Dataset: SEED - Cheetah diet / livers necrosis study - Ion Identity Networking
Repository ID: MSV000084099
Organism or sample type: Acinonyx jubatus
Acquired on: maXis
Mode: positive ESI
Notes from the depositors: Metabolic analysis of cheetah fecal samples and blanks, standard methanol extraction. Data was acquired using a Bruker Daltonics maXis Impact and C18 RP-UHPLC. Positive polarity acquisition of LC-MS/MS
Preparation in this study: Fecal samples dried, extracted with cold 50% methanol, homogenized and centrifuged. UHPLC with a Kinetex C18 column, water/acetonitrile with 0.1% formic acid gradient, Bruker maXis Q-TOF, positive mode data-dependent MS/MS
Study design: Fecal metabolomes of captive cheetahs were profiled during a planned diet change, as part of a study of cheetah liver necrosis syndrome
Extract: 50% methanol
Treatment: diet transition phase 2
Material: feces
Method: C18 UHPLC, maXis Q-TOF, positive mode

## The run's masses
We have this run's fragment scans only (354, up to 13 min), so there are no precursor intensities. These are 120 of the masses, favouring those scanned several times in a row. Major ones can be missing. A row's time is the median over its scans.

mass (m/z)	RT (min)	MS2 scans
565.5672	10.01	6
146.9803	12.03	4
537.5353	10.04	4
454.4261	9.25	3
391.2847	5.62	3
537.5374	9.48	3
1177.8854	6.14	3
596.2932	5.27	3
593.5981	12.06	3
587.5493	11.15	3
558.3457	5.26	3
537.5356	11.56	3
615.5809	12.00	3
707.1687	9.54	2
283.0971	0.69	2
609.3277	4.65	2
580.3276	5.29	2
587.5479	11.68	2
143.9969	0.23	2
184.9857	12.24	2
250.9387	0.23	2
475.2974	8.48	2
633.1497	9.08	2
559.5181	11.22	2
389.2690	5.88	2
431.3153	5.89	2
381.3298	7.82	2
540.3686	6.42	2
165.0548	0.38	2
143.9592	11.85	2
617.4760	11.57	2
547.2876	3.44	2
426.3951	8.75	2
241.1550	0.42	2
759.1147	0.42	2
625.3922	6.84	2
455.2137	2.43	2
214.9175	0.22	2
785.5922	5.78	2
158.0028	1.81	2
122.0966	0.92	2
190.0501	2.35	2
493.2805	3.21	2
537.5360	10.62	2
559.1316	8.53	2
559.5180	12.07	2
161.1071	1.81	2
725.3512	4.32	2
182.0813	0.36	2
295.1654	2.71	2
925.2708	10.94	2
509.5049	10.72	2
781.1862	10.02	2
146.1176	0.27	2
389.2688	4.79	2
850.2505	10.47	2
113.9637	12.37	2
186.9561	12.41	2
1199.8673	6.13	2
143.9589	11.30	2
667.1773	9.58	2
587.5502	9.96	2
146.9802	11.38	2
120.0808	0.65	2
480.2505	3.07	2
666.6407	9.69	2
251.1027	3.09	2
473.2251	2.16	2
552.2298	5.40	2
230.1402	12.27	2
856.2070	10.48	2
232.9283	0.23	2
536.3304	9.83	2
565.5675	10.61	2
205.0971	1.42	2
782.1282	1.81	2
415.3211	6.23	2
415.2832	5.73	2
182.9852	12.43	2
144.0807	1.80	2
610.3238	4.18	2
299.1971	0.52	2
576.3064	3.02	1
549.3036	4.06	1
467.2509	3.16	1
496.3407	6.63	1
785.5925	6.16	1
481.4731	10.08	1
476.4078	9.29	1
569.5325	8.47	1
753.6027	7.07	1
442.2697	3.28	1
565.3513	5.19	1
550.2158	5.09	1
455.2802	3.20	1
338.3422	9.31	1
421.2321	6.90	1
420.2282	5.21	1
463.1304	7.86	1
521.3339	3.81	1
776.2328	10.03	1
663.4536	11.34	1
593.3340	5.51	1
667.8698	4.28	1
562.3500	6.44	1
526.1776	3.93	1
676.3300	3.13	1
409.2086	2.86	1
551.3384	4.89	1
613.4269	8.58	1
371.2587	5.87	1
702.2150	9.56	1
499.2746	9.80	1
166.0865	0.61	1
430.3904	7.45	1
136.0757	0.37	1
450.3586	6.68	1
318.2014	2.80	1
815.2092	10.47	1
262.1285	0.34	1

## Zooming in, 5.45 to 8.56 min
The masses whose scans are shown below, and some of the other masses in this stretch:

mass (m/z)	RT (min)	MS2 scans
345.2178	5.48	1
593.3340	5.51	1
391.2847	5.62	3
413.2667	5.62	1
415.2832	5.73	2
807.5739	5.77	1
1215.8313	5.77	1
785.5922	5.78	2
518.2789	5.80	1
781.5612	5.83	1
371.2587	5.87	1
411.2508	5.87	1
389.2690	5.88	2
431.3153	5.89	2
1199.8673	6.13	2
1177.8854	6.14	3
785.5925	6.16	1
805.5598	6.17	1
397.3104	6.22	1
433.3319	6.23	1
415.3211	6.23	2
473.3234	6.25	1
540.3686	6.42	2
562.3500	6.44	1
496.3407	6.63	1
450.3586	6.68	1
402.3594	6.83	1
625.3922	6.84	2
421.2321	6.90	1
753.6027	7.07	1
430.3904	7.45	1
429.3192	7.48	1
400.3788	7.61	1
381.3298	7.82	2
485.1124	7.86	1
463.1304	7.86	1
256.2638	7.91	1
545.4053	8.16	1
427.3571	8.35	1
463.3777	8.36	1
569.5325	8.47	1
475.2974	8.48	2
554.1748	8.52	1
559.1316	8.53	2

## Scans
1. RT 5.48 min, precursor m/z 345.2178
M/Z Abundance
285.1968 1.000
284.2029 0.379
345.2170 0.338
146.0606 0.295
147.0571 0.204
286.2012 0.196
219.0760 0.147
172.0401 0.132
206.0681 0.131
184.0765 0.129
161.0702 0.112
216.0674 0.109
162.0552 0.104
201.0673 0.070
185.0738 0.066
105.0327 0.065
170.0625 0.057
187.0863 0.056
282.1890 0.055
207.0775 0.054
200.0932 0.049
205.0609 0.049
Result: C20H29N2O3+; most likely C20H28N2O3 as [M+H]+. No structure assigned. Confidence 0.85.
Assigned peaks: 345.2170 precursor; 285.1968 C18H25N2O+ (C2H4O2 lost); 219.0760 C11H11N2O3+; 207.0775 C10H11N2O3+; 206.0681 C10H10N2O3+•; 205.0609 C10H9N2O3+; 187.0863 C11H11N2O+; 184.0765 C12H10NO+; 172.0401 C10H6NO2+; 162.0552 C9H8NO2+; 161.0702 C9H9N2O+; 146.0606 C9H8NO+; 105.0327 C7H5O+

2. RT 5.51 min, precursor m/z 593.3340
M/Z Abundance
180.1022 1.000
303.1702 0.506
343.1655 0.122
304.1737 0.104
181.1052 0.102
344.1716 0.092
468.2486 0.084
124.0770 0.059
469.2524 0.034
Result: [M+H]+ of C33H44N4O6; best candidate, uncertain: Urobilinogen, CCC1=C(C)C(Cc2[nH]c(Cc3[nH]c(CC4NC(=O)C(C)=C4CC)c(C)c3CCC(=O)O)c(CCC(=O)O)c2C)NC1=O. Confidence 0.65. Class: Tetrapyrroles and derivatives.
Structure candidates for C33H44N4O6 [M+H]+, most likely first: Urobilinogen, CCC1=C(C)C(Cc2[nH]c(Cc3[nH]c(CC4NC(=O)C(C)=C4CC)c(C)c3CCC(=O)O)c(CCC(=O)O)c2C)NC1=O: 65%; CCC1=C(C)C(Cc2[nH]c(Cc3[nH]c(CC4NC(=O)C(CC)=C4C)c(C)c3CCC(=O)O)c(CCC(=O)O)c2C)NC1=O: 6%; none of these: 29%
Assigned peaks: 468.2486 C26H34N3O5+; 343.1655 C19H23N2O4+; 303.1702 C17H23N2O3+; 180.1022 C10H14NO2+

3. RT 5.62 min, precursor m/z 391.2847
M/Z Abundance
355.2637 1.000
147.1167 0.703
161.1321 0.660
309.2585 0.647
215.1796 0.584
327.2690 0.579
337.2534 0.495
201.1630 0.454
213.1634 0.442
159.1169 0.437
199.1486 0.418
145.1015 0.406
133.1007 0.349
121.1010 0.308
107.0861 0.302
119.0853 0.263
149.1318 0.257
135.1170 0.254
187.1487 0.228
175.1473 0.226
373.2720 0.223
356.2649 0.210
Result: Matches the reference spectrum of 12-Ketolithocholic acid. Formula C24H38O4, ion [M+H]+, structure CC(CCC(=O)O)C1CCC2C3CCC4CC(O)CCC4(C)C3CC(=O)C12C. Class: Lipids and lipid-like molecules > Steroids and steroid derivatives.
Assigned peaks: 355.2637 C24H35O2+ (2 H2O lost); 337.2534 C24H33O+ (3 H2O lost); 327.2690 C23H35O+ (CH2O2 + H2O lost); 309.2585 C23H33+; 215.1796 C16H23+; 213.1634 C16H21+; 201.1630 C15H21+; 199.1486 C15H19+; 187.1487 C14H19+; 175.1473 C13H19+; 161.1321 C12H17+; 159.1169 C12H15+; 149.1318 C11H17+; 147.1167 C11H15+; 145.1015 C11H13+; 135.1170 C10H15+; 133.1007 C10H13+; 121.1010 C9H13+; 119.0853 C9H11+; 107.0861 C8H11+

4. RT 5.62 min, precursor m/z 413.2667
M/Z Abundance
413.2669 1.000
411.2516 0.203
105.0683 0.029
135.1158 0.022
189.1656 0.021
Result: Comes out with scan 3, and the two masses fit one molecule, C24H38O4, as [M+H]+ there and [M+Na]+ here. So this ion is probably C24H38NaO4+.

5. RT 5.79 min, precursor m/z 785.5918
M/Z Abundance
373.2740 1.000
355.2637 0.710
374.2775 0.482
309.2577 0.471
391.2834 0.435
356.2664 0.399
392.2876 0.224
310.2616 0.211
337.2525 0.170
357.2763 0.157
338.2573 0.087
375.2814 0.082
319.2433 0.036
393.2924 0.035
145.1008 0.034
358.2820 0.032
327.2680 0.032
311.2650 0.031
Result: Ion formula probably C48H81O8+. Confidence 0.58.
Assigned peaks: 391.2834 C24H39O4+; 373.2740 C24H37O3+; 355.2637 C24H35O2+; 337.2525 C24H33O+; 309.2577 C23H33+

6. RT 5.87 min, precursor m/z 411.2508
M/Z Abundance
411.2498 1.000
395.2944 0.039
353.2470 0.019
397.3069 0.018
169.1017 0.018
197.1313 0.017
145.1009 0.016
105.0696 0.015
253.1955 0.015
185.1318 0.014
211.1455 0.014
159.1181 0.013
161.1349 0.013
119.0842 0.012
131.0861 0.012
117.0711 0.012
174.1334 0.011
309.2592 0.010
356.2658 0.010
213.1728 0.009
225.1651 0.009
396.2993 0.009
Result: Ion formula probably C24H36NaO4+.

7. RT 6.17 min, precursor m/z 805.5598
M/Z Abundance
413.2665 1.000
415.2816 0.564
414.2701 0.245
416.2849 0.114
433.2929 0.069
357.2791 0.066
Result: Tentatively CC(CCC(=O)O)C1CCC2C3C(O)CC4CC(OC(=O)CCC(C)C5CCC6C7C(O)CC8CC(O)CCC8(C)C7CC(O)C56C)CCC4(C)C3CCC12C or a related isomer (C48H78O8, [M+Na]+). This ion alone may not settle the call. Confidence 0.51.
Assigned peaks: 433.2929 C24H42NaO5+; 415.2816 C24H40NaO4+; 413.2665 C24H38NaO4+; 357.2791 C24H37O2+

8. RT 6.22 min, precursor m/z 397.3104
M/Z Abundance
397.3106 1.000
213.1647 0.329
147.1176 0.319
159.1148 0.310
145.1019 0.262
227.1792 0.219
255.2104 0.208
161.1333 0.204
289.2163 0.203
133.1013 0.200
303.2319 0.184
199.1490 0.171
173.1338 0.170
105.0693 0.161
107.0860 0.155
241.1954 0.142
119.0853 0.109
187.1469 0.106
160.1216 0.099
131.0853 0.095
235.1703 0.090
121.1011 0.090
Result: C27H41O2+; most likely C27H44O4 as [M+H-2H2O]+. No structure assigned. Confidence 0.77. Class: Steroids and steroid derivatives.
Assigned peaks: 397.3106 precursor; 303.2319 C20H31O2+ (C7H10 lost); 289.2163 C19H29O2+; 255.2104 C19H27+; 241.1954 C18H25+; 235.1703 C15H23O2+; 227.1792 C17H23+; 213.1647 C16H21+; 199.1490 C15H19+; 161.1333 C12H17+; 147.1176 C11H15+; 145.1019 C11H13+; 133.1013 C10H13+; 131.0853 C10H11+; 121.1011 C9H13+; 119.0853 C9H11+; 107.0860 C8H11+; 105.0693 C8H9+

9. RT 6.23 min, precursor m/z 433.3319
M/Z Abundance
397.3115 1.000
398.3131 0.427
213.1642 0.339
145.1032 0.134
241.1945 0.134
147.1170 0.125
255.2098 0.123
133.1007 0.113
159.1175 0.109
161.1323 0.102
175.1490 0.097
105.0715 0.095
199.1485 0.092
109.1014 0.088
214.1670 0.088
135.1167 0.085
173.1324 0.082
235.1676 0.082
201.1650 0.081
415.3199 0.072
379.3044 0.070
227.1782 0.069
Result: Appears at about the same time as scan 8, and together they fit one molecule, C27H44O4, as [M+H-2H2O]+ there and [M+H]+ here. From this scan alone: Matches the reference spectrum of trihydroxycholestanoic acid. Formula C27H46O5, ion [M+H-H2O]+, structure CC(CCCC(C)C1CCC2C3C(O)CC4CC(O)CCC4(C)C3CC(O)C12C)C(=O)O. Class: Lipids and lipid-like molecules / Steroids and steroid derivatives.
Assigned peaks: 415.3199 C27H43O3+ (H2O lost); 397.3115 C27H41O2+ (2 H2O lost); 255.2098 C19H27+; 241.1945 C18H25+; 213.1642 C16H21+; 199.1485 C15H19+; 175.1490 C13H19+; 173.1324 C13H17+; 161.1323 C12H17+; 159.1175 C12H15+; 147.1170 C11H15+; 135.1167 C10H15+; 133.1007 C10H13+; 109.1014 C8H13+

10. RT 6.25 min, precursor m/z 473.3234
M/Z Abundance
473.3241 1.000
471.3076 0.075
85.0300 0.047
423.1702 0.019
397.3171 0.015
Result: Ion formula probably C27H46NaO5+.

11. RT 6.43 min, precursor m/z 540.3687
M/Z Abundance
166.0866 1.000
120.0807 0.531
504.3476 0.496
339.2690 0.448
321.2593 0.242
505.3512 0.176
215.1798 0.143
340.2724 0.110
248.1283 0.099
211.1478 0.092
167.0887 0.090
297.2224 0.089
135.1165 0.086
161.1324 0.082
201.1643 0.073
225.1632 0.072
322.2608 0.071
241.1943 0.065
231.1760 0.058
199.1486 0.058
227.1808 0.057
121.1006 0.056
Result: Phe-DCA, C33H49NO5, [M+H]+, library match (level 2). SMILES CC(CCC(=O)NC(Cc1ccccc1)C(=O)O)C1CCC2C3CCC4CC(O)CCC4(C)C3CC(O)C12C The isomer Phenylalanine conjugated chenodeoxycholic acid (CC(CCC(=O)NC(Cc1ccccc1)C(=O)O)C1CCC2C3C(O)CC4CC(O)CCC4(C)C3CCC12C) fits about as well.
Assigned peaks: 504.3476 C33H46NO3+ (2 H2O lost); 339.2690 C24H35O+; 297.2224 C21H29O+; 248.1283 C14H18NO3+; 241.1943 C18H25+; 225.1632 C17H21+; 215.1798 C16H23+; 211.1478 C16H19+; 201.1643 C15H21+; 199.1486 C15H19+; 166.0866 C9H12NO2+; 161.1324 C12H17+; 135.1165 C10H15+; 121.1006 C9H13+; 120.0807 C8H10N+

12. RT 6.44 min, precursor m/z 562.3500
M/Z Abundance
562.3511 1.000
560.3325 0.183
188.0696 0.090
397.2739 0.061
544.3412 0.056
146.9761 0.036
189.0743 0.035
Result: Elutes with scan 11, and together they fit one molecule, C33H49NO5, as [M+H]+ there and [M+Na]+ here. So this ion is probably C33H49NNaO5+.

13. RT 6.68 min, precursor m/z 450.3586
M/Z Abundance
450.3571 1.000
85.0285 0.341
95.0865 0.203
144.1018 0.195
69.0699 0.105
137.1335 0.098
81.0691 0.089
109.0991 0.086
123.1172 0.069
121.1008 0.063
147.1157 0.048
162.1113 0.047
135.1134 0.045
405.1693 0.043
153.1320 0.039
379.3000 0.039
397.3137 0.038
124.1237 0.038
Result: Ion formula C27H48NO4+; adduct and structure open. A better scan would help confirm this. Confidence 0.97.
Assigned peaks: 450.3571 precursor; 379.3000 C27H39O+; 144.1018 C7H14NO2+; 137.1335 C10H17+; 123.1172 C9H15+; 121.1008 C9H13+; 95.0865 C7H11+; 85.0285 C4H5O2+; 81.0691 C6H9+; 69.0699 C5H9+

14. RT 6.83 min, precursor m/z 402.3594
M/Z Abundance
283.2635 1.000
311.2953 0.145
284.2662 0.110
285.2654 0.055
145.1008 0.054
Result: Ion formula probably C23H48NO4+. A better scan would help confirm this. Confidence 0.87.
Assigned peaks: 311.2953 C20H39O2+ (C3H9NO2 lost); 283.2635 C18H35O2+; 145.1008 C11H13+

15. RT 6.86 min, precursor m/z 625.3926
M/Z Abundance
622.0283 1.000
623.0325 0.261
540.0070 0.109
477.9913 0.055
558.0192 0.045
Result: Ion formula probably C34H57O10+. This spectrum alone may not be enough to confirm it. Much of the strong signal is not assigned to this ion.

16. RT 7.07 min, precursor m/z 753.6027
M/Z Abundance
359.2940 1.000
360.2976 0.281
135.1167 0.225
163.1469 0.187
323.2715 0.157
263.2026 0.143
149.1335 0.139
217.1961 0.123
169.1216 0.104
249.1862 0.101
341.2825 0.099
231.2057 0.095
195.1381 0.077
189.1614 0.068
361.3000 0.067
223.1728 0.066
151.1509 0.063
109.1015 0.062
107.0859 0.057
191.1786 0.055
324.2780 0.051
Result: Low-mass fragments fit 135.1167 C10H15+, 109.1015 C8H13+, 107.0859 C8H11+. No confident formula. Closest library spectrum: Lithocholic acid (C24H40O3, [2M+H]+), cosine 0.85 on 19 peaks; too weak to name it.

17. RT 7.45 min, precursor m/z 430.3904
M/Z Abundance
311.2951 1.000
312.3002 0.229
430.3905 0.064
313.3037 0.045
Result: Tentatively bis(2-hydroxyethyl)-methyl-(2-octadecanoyloxyethyl)azanium, CCCCCCCCCCCCCCCCCC(=O)OCC[N+](C)(CCO)CCO or a related isomer (C25H52NO4, [M]+). Confidence 0.62.
Assigned peaks: 430.3905 precursor; 311.2951 C20H39O2+

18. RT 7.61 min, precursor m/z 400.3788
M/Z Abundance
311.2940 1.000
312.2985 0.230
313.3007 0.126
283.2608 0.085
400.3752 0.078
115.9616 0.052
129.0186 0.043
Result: Ion formula C24H50NO3+; adduct and structure open. A better scan would help confirm this. Confidence 0.97.
Structure candidates for C24H50NO3 [M]+, most likely first: 2-hydroxyethyl-dimethyl-(2-octadecanoyloxyethyl)azanium, CCCCCCCCCCCCCCCCCC(=O)OCC[N+](C)(C)CCO: 42%; none of these: 58%
Assigned peaks: 400.3752 precursor; 311.2940 C20H39O2+ (C4H11NO lost)

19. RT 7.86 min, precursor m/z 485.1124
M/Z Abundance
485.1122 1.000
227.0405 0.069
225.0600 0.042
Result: Likely siloxane background ion. A better scan would help confirm this. Confidence 0.93.

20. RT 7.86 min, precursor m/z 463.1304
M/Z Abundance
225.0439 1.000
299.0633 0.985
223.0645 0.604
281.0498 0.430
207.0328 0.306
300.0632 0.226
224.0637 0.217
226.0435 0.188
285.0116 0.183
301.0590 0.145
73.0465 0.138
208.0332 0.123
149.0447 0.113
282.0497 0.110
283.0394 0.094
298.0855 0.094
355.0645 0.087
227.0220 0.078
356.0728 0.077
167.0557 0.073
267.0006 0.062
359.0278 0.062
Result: Low-mass fragments fit 149.0447 C5H9O5+. No confident formula. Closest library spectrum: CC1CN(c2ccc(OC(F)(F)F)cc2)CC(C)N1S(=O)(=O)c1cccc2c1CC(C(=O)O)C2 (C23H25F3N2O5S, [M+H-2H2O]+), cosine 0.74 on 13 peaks; too weak to name it.

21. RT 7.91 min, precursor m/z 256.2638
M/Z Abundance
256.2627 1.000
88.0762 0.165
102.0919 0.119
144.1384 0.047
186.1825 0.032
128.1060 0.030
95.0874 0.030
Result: Likely Palmitamide, CCCCCCCCCCCCCCCC(N)=O or a close isomer (C16H33NO, [M+H]+). Confidence 0.72. Class: Fatty Acyls.
Assigned peaks: 256.2627 precursor; 144.1384 C8H18NO+; 102.0919 C5H12NO+; 88.0762 C4H10NO+

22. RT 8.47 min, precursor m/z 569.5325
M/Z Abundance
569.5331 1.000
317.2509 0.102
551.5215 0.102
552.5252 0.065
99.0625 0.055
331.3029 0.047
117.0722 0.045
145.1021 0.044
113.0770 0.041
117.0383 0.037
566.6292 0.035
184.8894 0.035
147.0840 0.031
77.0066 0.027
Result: Likely inorganic or metal-containing ion. A better scan would help confirm this. Confidence 0.78.

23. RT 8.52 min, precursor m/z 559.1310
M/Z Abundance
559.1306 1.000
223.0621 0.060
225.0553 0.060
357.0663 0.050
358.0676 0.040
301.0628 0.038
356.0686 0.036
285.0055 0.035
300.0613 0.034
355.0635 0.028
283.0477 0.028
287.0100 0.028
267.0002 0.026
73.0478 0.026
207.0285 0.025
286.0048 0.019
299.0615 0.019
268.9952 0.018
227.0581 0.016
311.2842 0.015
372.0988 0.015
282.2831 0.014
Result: Likely siloxane background ion. A better scan would help confirm this. Confidence 0.93.

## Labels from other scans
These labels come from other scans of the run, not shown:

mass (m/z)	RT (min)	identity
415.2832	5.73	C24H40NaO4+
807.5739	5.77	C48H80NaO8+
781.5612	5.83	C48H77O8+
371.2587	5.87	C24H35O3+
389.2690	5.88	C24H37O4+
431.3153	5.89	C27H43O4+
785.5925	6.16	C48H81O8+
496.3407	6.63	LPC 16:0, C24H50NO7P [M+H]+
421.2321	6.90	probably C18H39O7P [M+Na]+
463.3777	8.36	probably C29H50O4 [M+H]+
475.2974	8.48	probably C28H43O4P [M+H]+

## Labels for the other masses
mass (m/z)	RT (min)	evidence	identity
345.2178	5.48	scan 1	probably C20H28N2O3 [M+H]+
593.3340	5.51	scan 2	tentatively Urobilinogen, C33H44N4O6 [M+H]+
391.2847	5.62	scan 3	putatively 12-Ketolithocholic acid, C24H38O4 [M+H]+
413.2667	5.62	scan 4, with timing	probably [M+Na]+ of the molecule that gives 391.2847 (putatively 12-Ketolithocholic acid)
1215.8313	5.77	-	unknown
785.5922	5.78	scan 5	tentatively C48H81O8+
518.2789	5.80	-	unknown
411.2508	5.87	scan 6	tentatively C24H36NaO4+
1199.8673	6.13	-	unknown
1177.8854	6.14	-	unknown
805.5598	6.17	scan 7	tentatively CC(CCC(=O)O)C1CCC2C3C(O)CC4CC(OC(=O)CCC(C)C5CCC6C7C(O)CC8CC(O)CCC8(C)C7CC(O)C56C)CCC4(C)C3CCC12C or an isomer, C48H78O8 [M+Na]+
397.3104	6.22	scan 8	probably C27H44O4 [M+H-2H2O]+
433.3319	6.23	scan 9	putatively trihydroxycholestanoic acid, C27H46O5 [M+H-H2O]+
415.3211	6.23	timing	probably [M+H-2H2O]+ of the molecule that gives 433.3319 (putatively trihydroxycholestanoic acid)
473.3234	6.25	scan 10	tentatively C27H46NaO5+
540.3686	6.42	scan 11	putatively Phe-DCA or an isomer, C33H49NO5 [M+H]+
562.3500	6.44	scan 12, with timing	probably [M+Na]+ of the molecule that gives 540.3686 (putatively Phe-DCA or an isomer)
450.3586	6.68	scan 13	probably C27H48NO4+
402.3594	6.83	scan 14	tentatively C23H48NO4+
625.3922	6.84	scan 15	tentatively C34H57O10+ (the spectrum may be mixed)
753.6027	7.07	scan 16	unknown
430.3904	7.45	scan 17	tentatively bis(2-hydroxyethyl)-methyl-(2-octadecanoyloxyethyl)azanium or an isomer, C25H52NO4 [M]+, usually a lab contaminant
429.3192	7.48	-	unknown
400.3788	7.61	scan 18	probably C24H50NO3+
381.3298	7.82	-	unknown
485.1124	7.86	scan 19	probably a siloxane background ion
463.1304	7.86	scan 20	unknown
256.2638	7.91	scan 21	likely Palmitamide or an isomer, C16H33NO [M+H]+, usually a lab contaminant
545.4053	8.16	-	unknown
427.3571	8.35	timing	probably [M+H-2H2O]+ of the molecule that gives 463.3777 (C29H50O4)
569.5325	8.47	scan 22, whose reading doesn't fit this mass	unknown
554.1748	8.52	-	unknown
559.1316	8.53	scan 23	probably a siloxane background ion

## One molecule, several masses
- At 5.62 min, 2 masses probably come from one molecule, putatively 12-Ketolithocholic acid (C24H38O4): 391.2847 [M+H]+ and 413.2667 [M+Na]+.
- At 6.23 min, 2 masses probably come from one molecule, putatively trihydroxycholestanoic acid (C27H46O5): 433.3319 [M+H-H2O]+ and 415.3211 [M+H-2H2O]+.
- At 6.42 min, 2 masses probably come from one molecule, putatively Phe-DCA or an isomer (C33H49NO5): 540.3686 [M+H]+ and 562.3500 [M+Na]+.
- At 8.36 min, 2 masses probably come from one molecule, C29H50O4: 463.3777 [M+H]+ and 427.3571 [M+H-2H2O]+.